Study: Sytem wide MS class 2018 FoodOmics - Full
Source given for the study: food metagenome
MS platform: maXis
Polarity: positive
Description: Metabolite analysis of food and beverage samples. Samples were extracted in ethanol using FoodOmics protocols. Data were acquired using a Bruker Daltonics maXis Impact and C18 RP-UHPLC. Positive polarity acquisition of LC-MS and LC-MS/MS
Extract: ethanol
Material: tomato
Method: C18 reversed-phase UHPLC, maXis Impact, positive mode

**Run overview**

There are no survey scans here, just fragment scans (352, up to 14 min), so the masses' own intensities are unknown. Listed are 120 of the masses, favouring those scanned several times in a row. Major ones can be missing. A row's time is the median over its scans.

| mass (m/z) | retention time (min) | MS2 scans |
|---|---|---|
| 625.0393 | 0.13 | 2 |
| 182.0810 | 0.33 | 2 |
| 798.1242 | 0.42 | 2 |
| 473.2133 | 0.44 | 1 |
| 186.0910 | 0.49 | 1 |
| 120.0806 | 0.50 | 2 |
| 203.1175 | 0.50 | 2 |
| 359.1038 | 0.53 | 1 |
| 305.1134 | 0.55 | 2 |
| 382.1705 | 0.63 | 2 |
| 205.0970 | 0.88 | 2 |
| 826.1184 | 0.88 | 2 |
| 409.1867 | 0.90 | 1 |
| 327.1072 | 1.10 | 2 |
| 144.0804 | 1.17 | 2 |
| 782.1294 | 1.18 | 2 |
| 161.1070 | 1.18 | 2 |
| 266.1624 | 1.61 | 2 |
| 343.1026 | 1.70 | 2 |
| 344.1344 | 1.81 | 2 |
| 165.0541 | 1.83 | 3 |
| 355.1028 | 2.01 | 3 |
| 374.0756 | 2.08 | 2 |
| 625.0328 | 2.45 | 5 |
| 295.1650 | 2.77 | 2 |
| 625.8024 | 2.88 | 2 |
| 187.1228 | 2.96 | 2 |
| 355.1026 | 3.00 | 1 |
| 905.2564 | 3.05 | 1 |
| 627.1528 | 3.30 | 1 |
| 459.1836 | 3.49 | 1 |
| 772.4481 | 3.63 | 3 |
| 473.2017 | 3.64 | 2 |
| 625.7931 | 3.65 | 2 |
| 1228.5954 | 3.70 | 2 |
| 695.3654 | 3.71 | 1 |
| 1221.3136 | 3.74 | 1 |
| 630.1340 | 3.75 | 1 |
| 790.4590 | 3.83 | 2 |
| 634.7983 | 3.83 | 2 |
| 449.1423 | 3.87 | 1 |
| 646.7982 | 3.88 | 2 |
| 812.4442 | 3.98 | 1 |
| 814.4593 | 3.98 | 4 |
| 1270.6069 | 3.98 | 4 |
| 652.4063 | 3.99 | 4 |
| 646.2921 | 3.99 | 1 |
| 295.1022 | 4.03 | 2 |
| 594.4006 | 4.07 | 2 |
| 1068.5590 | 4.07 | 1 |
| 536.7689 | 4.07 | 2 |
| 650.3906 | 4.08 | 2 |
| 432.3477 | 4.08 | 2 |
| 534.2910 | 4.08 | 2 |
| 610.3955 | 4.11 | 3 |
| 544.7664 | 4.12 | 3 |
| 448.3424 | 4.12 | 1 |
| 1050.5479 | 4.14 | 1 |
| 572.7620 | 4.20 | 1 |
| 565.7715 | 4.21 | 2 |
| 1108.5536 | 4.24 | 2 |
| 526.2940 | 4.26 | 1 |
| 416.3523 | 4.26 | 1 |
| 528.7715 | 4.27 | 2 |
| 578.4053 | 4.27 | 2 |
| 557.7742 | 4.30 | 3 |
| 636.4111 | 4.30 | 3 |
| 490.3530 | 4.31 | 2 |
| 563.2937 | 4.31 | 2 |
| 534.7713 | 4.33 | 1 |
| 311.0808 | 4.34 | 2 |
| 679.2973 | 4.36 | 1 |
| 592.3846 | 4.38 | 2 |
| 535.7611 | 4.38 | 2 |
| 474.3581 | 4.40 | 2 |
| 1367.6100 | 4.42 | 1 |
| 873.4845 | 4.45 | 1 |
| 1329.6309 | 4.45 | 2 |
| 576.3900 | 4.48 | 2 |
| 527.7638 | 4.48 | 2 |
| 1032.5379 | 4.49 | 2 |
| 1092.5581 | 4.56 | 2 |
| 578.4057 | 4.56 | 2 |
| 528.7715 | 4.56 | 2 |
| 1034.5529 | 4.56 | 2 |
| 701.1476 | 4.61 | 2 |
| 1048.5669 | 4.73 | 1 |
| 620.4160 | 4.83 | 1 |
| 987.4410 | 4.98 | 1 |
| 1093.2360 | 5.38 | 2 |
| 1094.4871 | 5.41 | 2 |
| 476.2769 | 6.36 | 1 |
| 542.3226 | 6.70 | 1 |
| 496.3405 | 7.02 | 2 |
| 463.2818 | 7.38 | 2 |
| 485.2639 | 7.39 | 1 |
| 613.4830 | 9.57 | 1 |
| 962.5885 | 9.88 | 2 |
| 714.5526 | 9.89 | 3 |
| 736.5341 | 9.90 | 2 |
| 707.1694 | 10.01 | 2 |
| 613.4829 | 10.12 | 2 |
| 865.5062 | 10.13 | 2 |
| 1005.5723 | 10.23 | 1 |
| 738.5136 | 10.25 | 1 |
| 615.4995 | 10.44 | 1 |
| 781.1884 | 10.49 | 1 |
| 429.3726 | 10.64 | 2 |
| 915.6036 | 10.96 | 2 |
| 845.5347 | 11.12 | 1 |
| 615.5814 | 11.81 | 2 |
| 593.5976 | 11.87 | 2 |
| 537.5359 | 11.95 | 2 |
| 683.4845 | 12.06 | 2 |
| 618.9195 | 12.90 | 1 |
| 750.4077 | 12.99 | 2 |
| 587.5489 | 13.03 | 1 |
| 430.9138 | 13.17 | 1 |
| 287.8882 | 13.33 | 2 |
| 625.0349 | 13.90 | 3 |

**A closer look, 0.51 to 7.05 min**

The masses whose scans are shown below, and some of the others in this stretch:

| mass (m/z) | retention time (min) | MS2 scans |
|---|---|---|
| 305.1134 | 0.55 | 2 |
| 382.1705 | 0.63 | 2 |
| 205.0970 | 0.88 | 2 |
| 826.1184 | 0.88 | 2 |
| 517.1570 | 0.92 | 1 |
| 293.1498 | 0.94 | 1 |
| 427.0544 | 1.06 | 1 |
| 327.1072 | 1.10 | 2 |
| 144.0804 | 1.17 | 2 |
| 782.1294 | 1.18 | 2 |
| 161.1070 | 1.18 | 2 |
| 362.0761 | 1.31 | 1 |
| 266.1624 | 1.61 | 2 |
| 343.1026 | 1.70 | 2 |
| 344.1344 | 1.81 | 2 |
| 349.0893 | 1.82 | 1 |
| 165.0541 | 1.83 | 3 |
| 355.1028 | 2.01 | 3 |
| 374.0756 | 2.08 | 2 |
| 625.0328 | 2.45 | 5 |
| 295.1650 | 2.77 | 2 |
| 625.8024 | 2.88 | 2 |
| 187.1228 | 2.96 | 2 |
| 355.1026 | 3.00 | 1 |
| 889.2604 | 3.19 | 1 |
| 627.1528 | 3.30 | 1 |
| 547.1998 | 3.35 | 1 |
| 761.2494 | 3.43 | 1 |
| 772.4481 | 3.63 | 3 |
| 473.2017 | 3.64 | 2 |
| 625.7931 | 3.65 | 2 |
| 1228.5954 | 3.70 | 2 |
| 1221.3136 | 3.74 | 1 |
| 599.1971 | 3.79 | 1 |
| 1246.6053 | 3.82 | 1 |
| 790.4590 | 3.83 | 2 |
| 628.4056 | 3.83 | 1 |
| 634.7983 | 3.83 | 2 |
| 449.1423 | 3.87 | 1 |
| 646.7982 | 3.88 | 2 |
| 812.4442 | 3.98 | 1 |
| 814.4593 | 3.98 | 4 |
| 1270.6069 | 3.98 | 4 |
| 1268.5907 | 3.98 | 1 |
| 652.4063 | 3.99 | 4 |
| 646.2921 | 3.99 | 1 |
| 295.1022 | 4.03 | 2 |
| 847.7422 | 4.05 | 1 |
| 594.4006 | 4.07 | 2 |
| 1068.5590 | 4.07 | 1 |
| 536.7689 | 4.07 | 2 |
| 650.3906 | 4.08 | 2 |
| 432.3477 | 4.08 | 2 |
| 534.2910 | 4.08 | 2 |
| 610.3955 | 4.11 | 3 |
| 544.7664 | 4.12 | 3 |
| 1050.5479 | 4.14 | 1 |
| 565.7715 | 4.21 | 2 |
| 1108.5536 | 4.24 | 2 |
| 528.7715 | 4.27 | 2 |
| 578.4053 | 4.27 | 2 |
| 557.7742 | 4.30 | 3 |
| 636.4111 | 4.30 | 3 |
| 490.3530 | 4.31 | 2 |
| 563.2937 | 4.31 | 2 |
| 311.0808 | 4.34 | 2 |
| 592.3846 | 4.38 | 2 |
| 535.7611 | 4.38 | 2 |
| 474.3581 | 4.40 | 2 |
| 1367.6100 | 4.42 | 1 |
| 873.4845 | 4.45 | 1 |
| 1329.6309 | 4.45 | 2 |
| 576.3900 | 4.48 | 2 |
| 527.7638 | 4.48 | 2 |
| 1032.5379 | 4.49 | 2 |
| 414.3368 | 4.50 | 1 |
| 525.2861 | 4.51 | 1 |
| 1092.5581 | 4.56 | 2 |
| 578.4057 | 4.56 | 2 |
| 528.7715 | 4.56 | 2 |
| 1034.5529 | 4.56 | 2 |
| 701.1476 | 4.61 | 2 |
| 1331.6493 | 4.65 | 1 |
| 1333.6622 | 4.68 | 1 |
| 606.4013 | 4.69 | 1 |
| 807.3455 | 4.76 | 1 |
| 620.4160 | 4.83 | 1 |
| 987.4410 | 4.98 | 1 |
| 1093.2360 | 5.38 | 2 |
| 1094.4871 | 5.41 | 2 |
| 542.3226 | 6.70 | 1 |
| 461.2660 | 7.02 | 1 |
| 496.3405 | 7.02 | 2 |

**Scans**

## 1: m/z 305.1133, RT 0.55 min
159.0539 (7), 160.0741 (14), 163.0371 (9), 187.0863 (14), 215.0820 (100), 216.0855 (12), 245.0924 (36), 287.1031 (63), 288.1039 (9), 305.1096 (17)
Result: The ion is C15H17N2O5+.
Fragment ions:
- 305.1096 C15H17N2O5+ (precursor)
- 287.1031 C15H15N2O4+
- 245.0924 C13H13N2O3+
- 215.0820 C12H11N2O2+
- 187.0863 C11H11N2O+

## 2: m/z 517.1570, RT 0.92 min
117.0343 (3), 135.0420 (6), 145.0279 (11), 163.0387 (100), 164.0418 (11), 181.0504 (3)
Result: [M+H]+ of C22H28O14; a weak lead is O=C(C=Cc1ccc(OC2OC(CO)C(O)C(O)C2O)c(O)c1)OC1CC(O)(C(=O)O)CC(O)C1O or something close to it.
Fragment ions:
- 163.0387 C9H7O3+
- 145.0279 C9H5O2+
Ranked candidates for C22H28O14 [M+H]+:
- O=C(C=Cc1ccc(OC2OC(CO)C(O)C(O)C2O)c(O)c1)OC1CC(O)(C(=O)O)CC(O)C1O, p=13%
- 4-O-(4-O-glucopyranosylcaffeoyl)quinic acid, O=C(C=Cc1ccc(OC2OC(CO)C(O)C(O)C2O)c(O)c1)OC1C(O)CC(O)(C(=O)O)CC1O, p=6%
- not listed, p=81%

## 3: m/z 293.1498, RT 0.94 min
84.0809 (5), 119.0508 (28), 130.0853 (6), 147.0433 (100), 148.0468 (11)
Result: Ion C15H21N2O4+, likely [M+H]+ of C15H20N2O4; structure open. Class: Cinnamic acids and derivatives.
Fragment ions:
- 147.0433 C9H7O2+
- 130.0853 C6H12NO2+
- 84.0809 C5H10N+
Ranked candidates for C15H20N2O4 [M+H]+:
- NC(CCCCNC(=O)C=Cc1ccc(O)cc1)C(=O)O (in silico), p=14%
- not listed, p=86%

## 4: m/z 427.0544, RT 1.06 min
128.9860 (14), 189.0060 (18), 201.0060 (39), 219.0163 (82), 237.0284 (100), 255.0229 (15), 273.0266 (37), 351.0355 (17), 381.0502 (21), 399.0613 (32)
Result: Probably not a sample metabolite as such: calcium adduct ion, CaC13H22NO10Cl+.

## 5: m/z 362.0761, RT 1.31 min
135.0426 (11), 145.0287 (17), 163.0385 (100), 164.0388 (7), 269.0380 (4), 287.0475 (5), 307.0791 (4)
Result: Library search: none. No confident formula.

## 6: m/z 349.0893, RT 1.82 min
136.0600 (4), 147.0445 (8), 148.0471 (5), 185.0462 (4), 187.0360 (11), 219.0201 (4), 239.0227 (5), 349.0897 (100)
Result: Ion C15H18NaO8+, likely [M+Na]+ of C15H18O8; structure open.

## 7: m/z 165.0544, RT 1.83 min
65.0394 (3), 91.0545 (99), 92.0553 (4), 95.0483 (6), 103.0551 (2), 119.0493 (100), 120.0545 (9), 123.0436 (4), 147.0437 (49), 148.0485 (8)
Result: The ion is C9H9O3+. Class: Cinnamic acids and derivatives.
Fragment ions:
- 147.0437 C9H7O2+
- 123.0436 C7H7O2+
- 119.0493 C8H7O+
- 95.0483 C6H7O+
- 91.0545 C7H7+

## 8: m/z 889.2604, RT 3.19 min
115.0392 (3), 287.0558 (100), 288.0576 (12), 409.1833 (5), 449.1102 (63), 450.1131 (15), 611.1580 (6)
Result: [M+H]+ of C38H48O24; a weak lead is CC1OC(OCC2OC(Oc3c(-c4ccc(O)cc4)oc4cc(OC5OC(CO)C(O)C(O)C5O)cc(O)c4c3=O)C(OC3OCC(O)C(O)C3O)C(O)C2O)C(O)C(O)C1O or something close to it. Class: Flavonoids.
Fragment ions:
- 611.1580 C27H31O16+
- 409.1833 C21H29O8+
- 287.0558 C15H11O6+

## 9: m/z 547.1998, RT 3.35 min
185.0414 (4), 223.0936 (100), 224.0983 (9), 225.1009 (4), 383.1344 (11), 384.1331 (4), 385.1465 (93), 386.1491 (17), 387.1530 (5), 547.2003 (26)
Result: Ion C22H36NaO14+, likely [M+Na]+ of C22H36O14; structure open.
Fragment ions:
- 547.2003 C22H36NaO14+ (precursor)
- 385.1465 C16H26NaO9+
- 223.0936 C10H16NaO4+

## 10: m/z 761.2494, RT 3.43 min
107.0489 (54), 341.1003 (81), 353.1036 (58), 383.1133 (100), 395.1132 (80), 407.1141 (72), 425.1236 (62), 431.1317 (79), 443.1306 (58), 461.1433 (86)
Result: Ion C33H45O20+, likely [M+H]+ of C33H44O20; structure open.
Fragment ions:
- 461.1433 C23H25O10+
- 431.1317 C22H23O9+
- 407.1141 C23H19O7+
- 395.1132 C22H19O7+
- 383.1133 C21H19O7+
- 341.1003 C19H17O6+
- 107.0489 C7H7O+

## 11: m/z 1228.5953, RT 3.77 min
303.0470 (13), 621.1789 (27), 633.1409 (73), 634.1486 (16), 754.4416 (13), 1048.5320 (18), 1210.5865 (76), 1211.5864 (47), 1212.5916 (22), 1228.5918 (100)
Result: The ion is C56H94NO28+. This scan alone may not settle the call.

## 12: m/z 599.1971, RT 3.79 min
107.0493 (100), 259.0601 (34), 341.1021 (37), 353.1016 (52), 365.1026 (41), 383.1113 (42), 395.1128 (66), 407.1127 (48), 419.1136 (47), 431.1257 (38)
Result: Likely Phloretin + C-Hex, C-Hex, O=C(CCc1ccc(O)cc1)c1c(O)c(C2OC(CO)C(O)C(O)C2O)c(O)c(C2OC(CO)C(O)C(O)C2O)c1O (C27H34O15, [M+H]+). Class: Linear 1,3-diarylpropanoids.
Fragment ions:
- 419.1136 C24H19O7+
- 341.1021 C19H17O6+
- 259.0601 C14H11O5+
- 107.0493 C7H7O+ hydroxybenzyl
Ranked candidates for C27H34O15 [M+H]+:
- Phloretin + C-Hex, C-Hex, O=C(CCc1ccc(O)cc1)c1c(O)c(C2OC(CO)C(O)C(O)C2O)c(O)c(C2OC(CO)C(O)C(O)C2O)c1O, p=76%
- O=C(CCc1cc(C2OC(CO)C(O)C(O)C2O)c(O)c(C2OC(CO)C(O)C(O)C2O)c1)c1c(O)cc(O)cc1O, p=4%
- not listed, p=20%

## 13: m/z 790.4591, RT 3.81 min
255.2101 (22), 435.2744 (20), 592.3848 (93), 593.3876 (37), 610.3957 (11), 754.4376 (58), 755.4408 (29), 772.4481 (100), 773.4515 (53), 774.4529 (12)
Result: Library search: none. No confident formula. Precursor loses H2O to 772.4481, 2 H2O to 754.4376, C6H12O6 to 610.3957.

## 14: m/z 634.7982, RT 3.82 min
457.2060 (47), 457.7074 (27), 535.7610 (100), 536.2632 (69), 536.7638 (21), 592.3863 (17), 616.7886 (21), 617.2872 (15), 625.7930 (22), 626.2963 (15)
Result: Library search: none. No confident formula. Precursor loses H2O to 616.7886.

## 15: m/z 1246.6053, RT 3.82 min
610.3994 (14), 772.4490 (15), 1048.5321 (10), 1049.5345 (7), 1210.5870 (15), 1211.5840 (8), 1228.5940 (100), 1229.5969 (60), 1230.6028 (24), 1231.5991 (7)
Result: Ion formula probably C56H96NO29+. This ion alone may not settle the call.
Fragment ions:
- 1229.5969 C56H95NO28+•
- 1228.5940 C56H94NO28+
- 1210.5870 C56H92NO27+
- 772.4490 C39H66NO14+

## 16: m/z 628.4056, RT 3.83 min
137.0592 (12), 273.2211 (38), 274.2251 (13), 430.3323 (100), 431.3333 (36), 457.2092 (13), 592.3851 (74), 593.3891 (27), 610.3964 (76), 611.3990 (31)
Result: Ion formula probably C33H58NO10+. This ion alone may not settle the call.
Fragment ions:
- 610.3964 C33H56NO9+
- 592.3851 C33H54NO8+
- 430.3323 C27H44NO3+
- 273.2211 C19H29O+
- 137.0592 C8H9O2+

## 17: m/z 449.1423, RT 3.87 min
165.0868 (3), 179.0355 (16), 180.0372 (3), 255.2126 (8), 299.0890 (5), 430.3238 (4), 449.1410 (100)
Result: Ion formula probably C20H26NaO10+. This ion alone may not settle the call.

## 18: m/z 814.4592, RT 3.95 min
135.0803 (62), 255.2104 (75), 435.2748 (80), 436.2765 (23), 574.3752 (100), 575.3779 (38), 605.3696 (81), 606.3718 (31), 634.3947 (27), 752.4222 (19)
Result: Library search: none. No confident formula. Precursor loses C6H12O6 to 634.3947. Small ions: 135.0803 C9H11O+.

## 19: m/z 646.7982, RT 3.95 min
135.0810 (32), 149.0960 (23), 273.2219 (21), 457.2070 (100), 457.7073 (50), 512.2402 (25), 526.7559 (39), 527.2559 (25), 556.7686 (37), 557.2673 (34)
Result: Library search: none. No confident formula. Small ions: 149.0960 C10H13O+, 135.0810 C9H11O+.

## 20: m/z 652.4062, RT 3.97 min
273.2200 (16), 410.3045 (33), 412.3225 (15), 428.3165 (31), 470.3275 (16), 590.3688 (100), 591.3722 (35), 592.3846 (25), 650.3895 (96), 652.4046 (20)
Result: Ion C35H58NO10+, likely [M+H]+ of C35H57NO10; structure open. Class: Steroids and steroid derivatives. This scan alone may not settle the call.
Fragment ions:
- 652.4046 C35H58NO10+ (precursor)
- 592.3846 C33H54NO8+
- 590.3688 C33H52NO8+
- 470.3275 C29H44NO4+
- 428.3165 C27H42NO3+
- 412.3225 C27H42NO2+
- 410.3045 C27H40NO2+
- 273.2200 C19H29O+
Ranked candidates for C35H57NO10 [M+H]+:
- CC(=O)OC1CC(CO)CNC12OC1CC3C4CCC5CC(OC6OC(CO)C(O)C(O)C6O)CCC5(C)C4CCC3(C)C1C2C (in silico), p=12%
- not listed, p=88%

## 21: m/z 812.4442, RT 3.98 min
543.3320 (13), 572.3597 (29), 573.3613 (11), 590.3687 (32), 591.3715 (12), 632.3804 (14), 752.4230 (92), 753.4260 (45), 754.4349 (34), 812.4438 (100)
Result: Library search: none. No confident formula. Precursor loses C2H4O2 to 752.4230, C6H12O6 to 632.3804.

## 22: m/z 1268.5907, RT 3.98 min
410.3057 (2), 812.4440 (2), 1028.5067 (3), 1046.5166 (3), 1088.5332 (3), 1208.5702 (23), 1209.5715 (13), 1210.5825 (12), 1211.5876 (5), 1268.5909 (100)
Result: Ion C58H94NO29+, likely [M+H]+ of C58H93NO29; structure open.
Fragment ions:
- 1268.5909 C58H94NO29+ (precursor)
- 1210.5825 C56H92NO27+
- 1209.5715 C56H91NO27+•
- 1208.5702 C56H90NO27+
- 1088.5332 C45H86NO28+
- 410.3057 C27H40NO2+

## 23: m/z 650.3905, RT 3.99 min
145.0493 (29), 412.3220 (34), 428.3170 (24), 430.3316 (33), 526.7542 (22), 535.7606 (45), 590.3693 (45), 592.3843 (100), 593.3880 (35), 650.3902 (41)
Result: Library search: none. No confident formula. Precursor loses C2H4O2 to 590.3693.

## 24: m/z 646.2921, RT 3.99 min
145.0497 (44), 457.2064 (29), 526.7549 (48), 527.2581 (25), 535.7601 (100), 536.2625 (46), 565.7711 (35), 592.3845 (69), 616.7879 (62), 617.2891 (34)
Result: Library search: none. No confident formula.

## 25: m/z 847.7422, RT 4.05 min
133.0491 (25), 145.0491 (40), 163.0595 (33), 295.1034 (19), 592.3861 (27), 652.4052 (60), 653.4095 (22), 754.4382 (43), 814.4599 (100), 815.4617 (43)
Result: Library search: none. No confident formula.

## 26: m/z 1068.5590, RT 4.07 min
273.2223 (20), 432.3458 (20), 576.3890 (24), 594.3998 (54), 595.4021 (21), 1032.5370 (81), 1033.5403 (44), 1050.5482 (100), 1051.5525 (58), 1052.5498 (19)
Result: Ion formula probably C50H86NO23+.
Fragment ions:
- 1051.5525 C50H85NO22+•
- 1050.5482 C50H84NO22+
- 1033.5403 C50H83NO21+•
- 1032.5370 C50H82NO21+
- 594.3998 C33H56NO8+
- 432.3458 C27H46NO3+
- 273.2223 C19H29O+

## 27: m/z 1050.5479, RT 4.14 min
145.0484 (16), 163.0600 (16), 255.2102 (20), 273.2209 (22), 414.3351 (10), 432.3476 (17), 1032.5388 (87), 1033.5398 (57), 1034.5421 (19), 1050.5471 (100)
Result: Ion C50H84NO22+, likely [M+H]+ of C50H83NO22; structure open. Class: Steroids and steroid derivatives.
Fragment ions:
- 1050.5471 C50H84NO22+ (precursor)
- 1033.5398 C50H83NO21+•
- 1032.5388 C50H82NO21+
- 432.3476 C27H46NO3+
- 414.3351 C27H44NO2+
- 273.2209 C19H29O+
- 255.2102 C19H27+
- 163.0600 C6H11O5+
- 145.0484 C6H9O4+
Ranked candidates for C50H83NO22 [M+H]+:
- Lycoperoside H, CC1CNC2C(C)C3C(CC4C5CCC6CC(OC7OC(CO)C(OC8OC(CO)C(O)C(OC9OCC(O)C(O)C9O)C8OC8OC(CO)C(O)C(O)C8O)C(O)C7O)CCC6(C)C5CCC43C)OC2(O)C1, p=18%
- CC1CNC2(OC3CC4C5CCC6CC(OC7OC(CO)C(OC8OC(CO)C(O)C(OC9OCC(O)C(O)C9O)C8OC8OC(CO)C(O)C(O)C8O)C(O)C7O)CCC6(C)C5CCC4(C)C3C2C)C(O)C1 (in silico), p=15%
- not listed, p=67%

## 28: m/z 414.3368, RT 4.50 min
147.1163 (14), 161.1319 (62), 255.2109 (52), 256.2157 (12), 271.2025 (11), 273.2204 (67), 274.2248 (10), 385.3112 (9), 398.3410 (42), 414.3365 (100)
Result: The ion is C27H44NO2+. Class: Steroids and steroid derivatives. May be an in-source fragment.
Fragment ions:
- 414.3365 C27H44NO2+ (precursor)
- 385.3112 C26H41O2+
- 273.2204 C19H29O+
- 255.2109 C19H27+
- 161.1319 C12H17+
- 147.1163 C11H15+

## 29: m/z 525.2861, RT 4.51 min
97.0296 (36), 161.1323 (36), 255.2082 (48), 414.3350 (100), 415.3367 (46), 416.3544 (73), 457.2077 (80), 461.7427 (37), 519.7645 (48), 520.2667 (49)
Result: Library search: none. No confident formula. Small ions: 161.1323 C12H17+.

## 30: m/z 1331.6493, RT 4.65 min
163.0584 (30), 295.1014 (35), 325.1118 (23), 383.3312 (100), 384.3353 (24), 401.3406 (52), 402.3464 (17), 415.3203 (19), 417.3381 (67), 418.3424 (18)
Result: The ion is C61H103O31+. Class: Steroids and steroid derivatives.
Fragment ions:
- 415.3203 C27H43O3+
- 401.3406 C27H45O2+
- 383.3312 C27H43O+
- 325.1118 C12H21O10+
- 295.1014 C11H19O9+

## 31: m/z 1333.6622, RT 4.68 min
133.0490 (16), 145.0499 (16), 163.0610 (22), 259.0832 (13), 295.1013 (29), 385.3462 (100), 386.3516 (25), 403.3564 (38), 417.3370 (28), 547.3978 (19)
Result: Ion formula probably C61H103O31+. What was isolated is the M+2 isotope of that ion.

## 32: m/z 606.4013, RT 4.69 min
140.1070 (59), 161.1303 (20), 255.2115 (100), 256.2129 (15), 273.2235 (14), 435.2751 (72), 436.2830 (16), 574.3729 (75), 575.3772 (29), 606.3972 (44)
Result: Ion C34H56NO8+, likely [M+H]+ of C34H55NO8; structure open. Class: Steroids and steroid derivatives.
Fragment ions:
- 606.3972 C34H56NO8+ (precursor)
- 574.3729 C33H52NO7+
- 436.2830 C25H40O6+•
- 435.2751 C25H39O6+
- 255.2115 C19H27+
- 140.1070 C8H14NO+

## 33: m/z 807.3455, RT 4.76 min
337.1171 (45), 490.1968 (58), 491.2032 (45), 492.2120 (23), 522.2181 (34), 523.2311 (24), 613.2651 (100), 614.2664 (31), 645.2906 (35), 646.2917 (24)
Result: Ion C41H51N4O13+, likely [M+H]+ of C41H50N4O13; structure open. Class: Tetrapyrroles and derivatives.
Fragment ions:
- 646.2917 C39H40N3O6+
- 645.2906 C35H41N4O8+
- 522.2181 C22H36NO13+
- 492.2120 C27H30N3O6+
- 490.1968 C27H28N3O6+
- 337.1171 C19H17N2O4+
Ranked candidates for C41H50N4O13 [M+H]+:
- C=CC1=C(C)C(Cc2[nH]c(C3c4[nH]c(Cc5[nH]c(C=O)c(C)c5CCOC5OC(CO)C(O)C(O)C5O)c(C)c4C(=O)C3C(=O)OC)c(CCC(=O)O)c2C)NC1=O, p=50%
- not listed, p=50%

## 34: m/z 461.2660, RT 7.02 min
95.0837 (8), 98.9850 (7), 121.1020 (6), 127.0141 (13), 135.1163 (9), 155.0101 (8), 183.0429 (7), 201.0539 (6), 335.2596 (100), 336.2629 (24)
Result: The ion is C23H42O7P+. This ion alone may not settle the call.

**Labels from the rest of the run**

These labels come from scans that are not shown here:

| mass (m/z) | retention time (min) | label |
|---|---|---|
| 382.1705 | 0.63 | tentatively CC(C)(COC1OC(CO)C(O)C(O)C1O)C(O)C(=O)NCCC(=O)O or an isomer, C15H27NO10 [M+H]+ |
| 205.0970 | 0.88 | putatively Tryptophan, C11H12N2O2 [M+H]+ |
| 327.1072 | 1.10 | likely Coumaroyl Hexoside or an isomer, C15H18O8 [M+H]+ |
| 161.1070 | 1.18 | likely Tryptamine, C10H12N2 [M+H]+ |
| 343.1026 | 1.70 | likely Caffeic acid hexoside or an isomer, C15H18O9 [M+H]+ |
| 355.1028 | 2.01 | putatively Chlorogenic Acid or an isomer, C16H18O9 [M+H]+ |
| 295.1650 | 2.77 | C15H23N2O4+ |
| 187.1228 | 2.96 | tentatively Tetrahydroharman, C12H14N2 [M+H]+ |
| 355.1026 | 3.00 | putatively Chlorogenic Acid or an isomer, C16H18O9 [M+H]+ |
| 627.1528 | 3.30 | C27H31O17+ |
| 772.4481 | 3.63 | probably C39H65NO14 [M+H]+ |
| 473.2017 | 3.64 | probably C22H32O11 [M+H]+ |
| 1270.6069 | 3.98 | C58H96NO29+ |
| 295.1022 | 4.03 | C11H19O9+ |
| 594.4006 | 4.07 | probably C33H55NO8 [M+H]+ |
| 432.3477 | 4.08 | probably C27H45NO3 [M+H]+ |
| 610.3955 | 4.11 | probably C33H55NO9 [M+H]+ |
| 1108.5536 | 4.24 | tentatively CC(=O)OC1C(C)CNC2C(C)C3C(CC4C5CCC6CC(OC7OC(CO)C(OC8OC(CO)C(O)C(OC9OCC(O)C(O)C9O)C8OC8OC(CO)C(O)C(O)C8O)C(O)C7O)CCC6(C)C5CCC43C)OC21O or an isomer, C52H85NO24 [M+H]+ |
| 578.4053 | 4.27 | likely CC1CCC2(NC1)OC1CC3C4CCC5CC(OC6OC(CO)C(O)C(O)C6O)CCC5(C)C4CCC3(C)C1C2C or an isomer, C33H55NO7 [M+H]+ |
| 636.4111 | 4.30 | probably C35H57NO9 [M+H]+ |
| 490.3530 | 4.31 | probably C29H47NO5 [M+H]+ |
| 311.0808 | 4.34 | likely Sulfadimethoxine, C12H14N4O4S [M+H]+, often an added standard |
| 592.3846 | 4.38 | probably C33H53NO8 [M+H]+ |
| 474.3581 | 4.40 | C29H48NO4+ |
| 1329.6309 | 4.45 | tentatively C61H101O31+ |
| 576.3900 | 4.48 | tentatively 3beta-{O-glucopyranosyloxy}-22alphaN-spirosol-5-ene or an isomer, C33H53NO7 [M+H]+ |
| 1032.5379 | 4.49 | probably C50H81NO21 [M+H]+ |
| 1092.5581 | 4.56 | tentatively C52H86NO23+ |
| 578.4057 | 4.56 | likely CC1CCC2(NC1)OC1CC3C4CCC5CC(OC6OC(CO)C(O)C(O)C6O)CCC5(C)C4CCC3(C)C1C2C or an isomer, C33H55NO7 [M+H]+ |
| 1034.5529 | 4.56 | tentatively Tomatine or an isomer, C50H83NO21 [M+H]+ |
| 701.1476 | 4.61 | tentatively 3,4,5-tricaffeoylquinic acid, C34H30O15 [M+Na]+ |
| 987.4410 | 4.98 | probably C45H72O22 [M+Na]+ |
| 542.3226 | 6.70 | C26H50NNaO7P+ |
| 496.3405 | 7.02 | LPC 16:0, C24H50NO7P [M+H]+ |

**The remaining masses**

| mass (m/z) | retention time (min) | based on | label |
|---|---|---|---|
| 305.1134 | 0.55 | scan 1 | C15H17N2O5+ |
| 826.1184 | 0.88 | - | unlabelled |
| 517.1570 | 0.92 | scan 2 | tentatively O=C(C=Cc1ccc(OC2OC(CO)C(O)C(O)C2O)c(O)c1)OC1CC(O)(C(=O)O)CC(O)C1O or an isomer, C22H28O14 [M+H]+ |
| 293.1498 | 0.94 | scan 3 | probably C15H20N2O4 [M+H]+ |
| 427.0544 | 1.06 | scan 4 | probably a calcium adduct ion |
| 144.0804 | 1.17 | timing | probably [M+H-NH3]+ of the molecule that gives 161.1070 (likely Tryptamine) |
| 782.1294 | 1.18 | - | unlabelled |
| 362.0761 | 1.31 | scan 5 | unlabelled |
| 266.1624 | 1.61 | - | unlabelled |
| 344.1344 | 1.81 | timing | probably [M+NH4]+ of the molecule that gives 349.0893 (C15H18O8) |
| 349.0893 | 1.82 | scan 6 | probably C15H18O8 [M+Na]+ |
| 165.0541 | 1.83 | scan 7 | C9H9O3+ |
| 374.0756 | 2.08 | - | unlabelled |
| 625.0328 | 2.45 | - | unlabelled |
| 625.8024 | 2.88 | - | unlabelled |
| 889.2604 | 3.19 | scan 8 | tentatively CC1OC(OCC2OC(Oc3c(-c4ccc(O)cc4)oc4cc(OC5OC(CO)C(O)C(O)C5O)cc(O)c4c3=O)C(OC3OCC(O)C(O)C3O)C(O)C2O)C(O)C(O)C1O or an isomer, C38H48O24 [M+H]+ |
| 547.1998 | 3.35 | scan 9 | probably C22H36O14 [M+Na]+ |
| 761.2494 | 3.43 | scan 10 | probably C33H44O20 [M+H]+ |
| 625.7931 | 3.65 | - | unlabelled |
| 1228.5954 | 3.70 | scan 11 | probably C56H94NO28+ |
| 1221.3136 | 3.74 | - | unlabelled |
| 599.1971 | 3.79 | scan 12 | likely Phloretin + C-Hex, C-Hex, C27H34O15 [M+H]+ |
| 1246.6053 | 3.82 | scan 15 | tentatively C56H96NO29+ |
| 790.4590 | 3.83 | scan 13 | unlabelled |
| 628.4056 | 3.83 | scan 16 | tentatively C33H58NO10+ |
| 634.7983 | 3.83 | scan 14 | unlabelled |
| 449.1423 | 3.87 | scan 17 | tentatively C20H26NaO10+ |
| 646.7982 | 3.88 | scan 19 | unlabelled |
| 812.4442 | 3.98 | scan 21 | unlabelled |
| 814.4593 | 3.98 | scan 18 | unlabelled |
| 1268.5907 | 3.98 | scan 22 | probably C58H93NO29 [M+H]+ |
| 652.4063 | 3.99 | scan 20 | probably C35H57NO10 [M+H]+ |
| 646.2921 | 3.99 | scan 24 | unlabelled |
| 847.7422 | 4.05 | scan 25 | unlabelled |
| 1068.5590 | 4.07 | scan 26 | tentatively C50H86NO23+ |
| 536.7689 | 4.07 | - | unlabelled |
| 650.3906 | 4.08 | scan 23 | unlabelled |
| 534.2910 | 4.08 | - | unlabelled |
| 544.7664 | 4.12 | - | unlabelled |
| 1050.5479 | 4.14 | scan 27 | probably C50H83NO22 [M+H]+ |
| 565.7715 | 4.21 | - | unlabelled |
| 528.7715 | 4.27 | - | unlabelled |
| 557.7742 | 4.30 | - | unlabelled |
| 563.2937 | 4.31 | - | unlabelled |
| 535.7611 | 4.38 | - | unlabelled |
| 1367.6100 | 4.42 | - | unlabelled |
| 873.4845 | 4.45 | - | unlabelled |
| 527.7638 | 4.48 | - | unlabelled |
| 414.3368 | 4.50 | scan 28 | C27H44NO2+ |
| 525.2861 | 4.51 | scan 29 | unlabelled |
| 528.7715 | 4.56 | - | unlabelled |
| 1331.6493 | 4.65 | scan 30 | C61H103O31+ |
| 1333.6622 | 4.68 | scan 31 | perhaps an isotope peak of C61H103O31+ |
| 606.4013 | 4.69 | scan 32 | probably C34H55NO8 [M+H]+ |
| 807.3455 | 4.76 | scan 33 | probably C41H50N4O13 [M+H]+ |
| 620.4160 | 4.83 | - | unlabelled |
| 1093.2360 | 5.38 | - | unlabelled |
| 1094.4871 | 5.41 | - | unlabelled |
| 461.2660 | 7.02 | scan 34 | probably C23H42O7P+ |

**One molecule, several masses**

- At 1.18 min, 2 masses probably come from one molecule, likely Tryptamine (C10H12N2): 161.1070 [M+H]+ and 144.0804 [M+H-NH3]+.
- At 1.82 min, 2 masses probably come from one molecule, C15H18O8: 349.0893 [M+Na]+ and 344.1344 [M+NH4]+.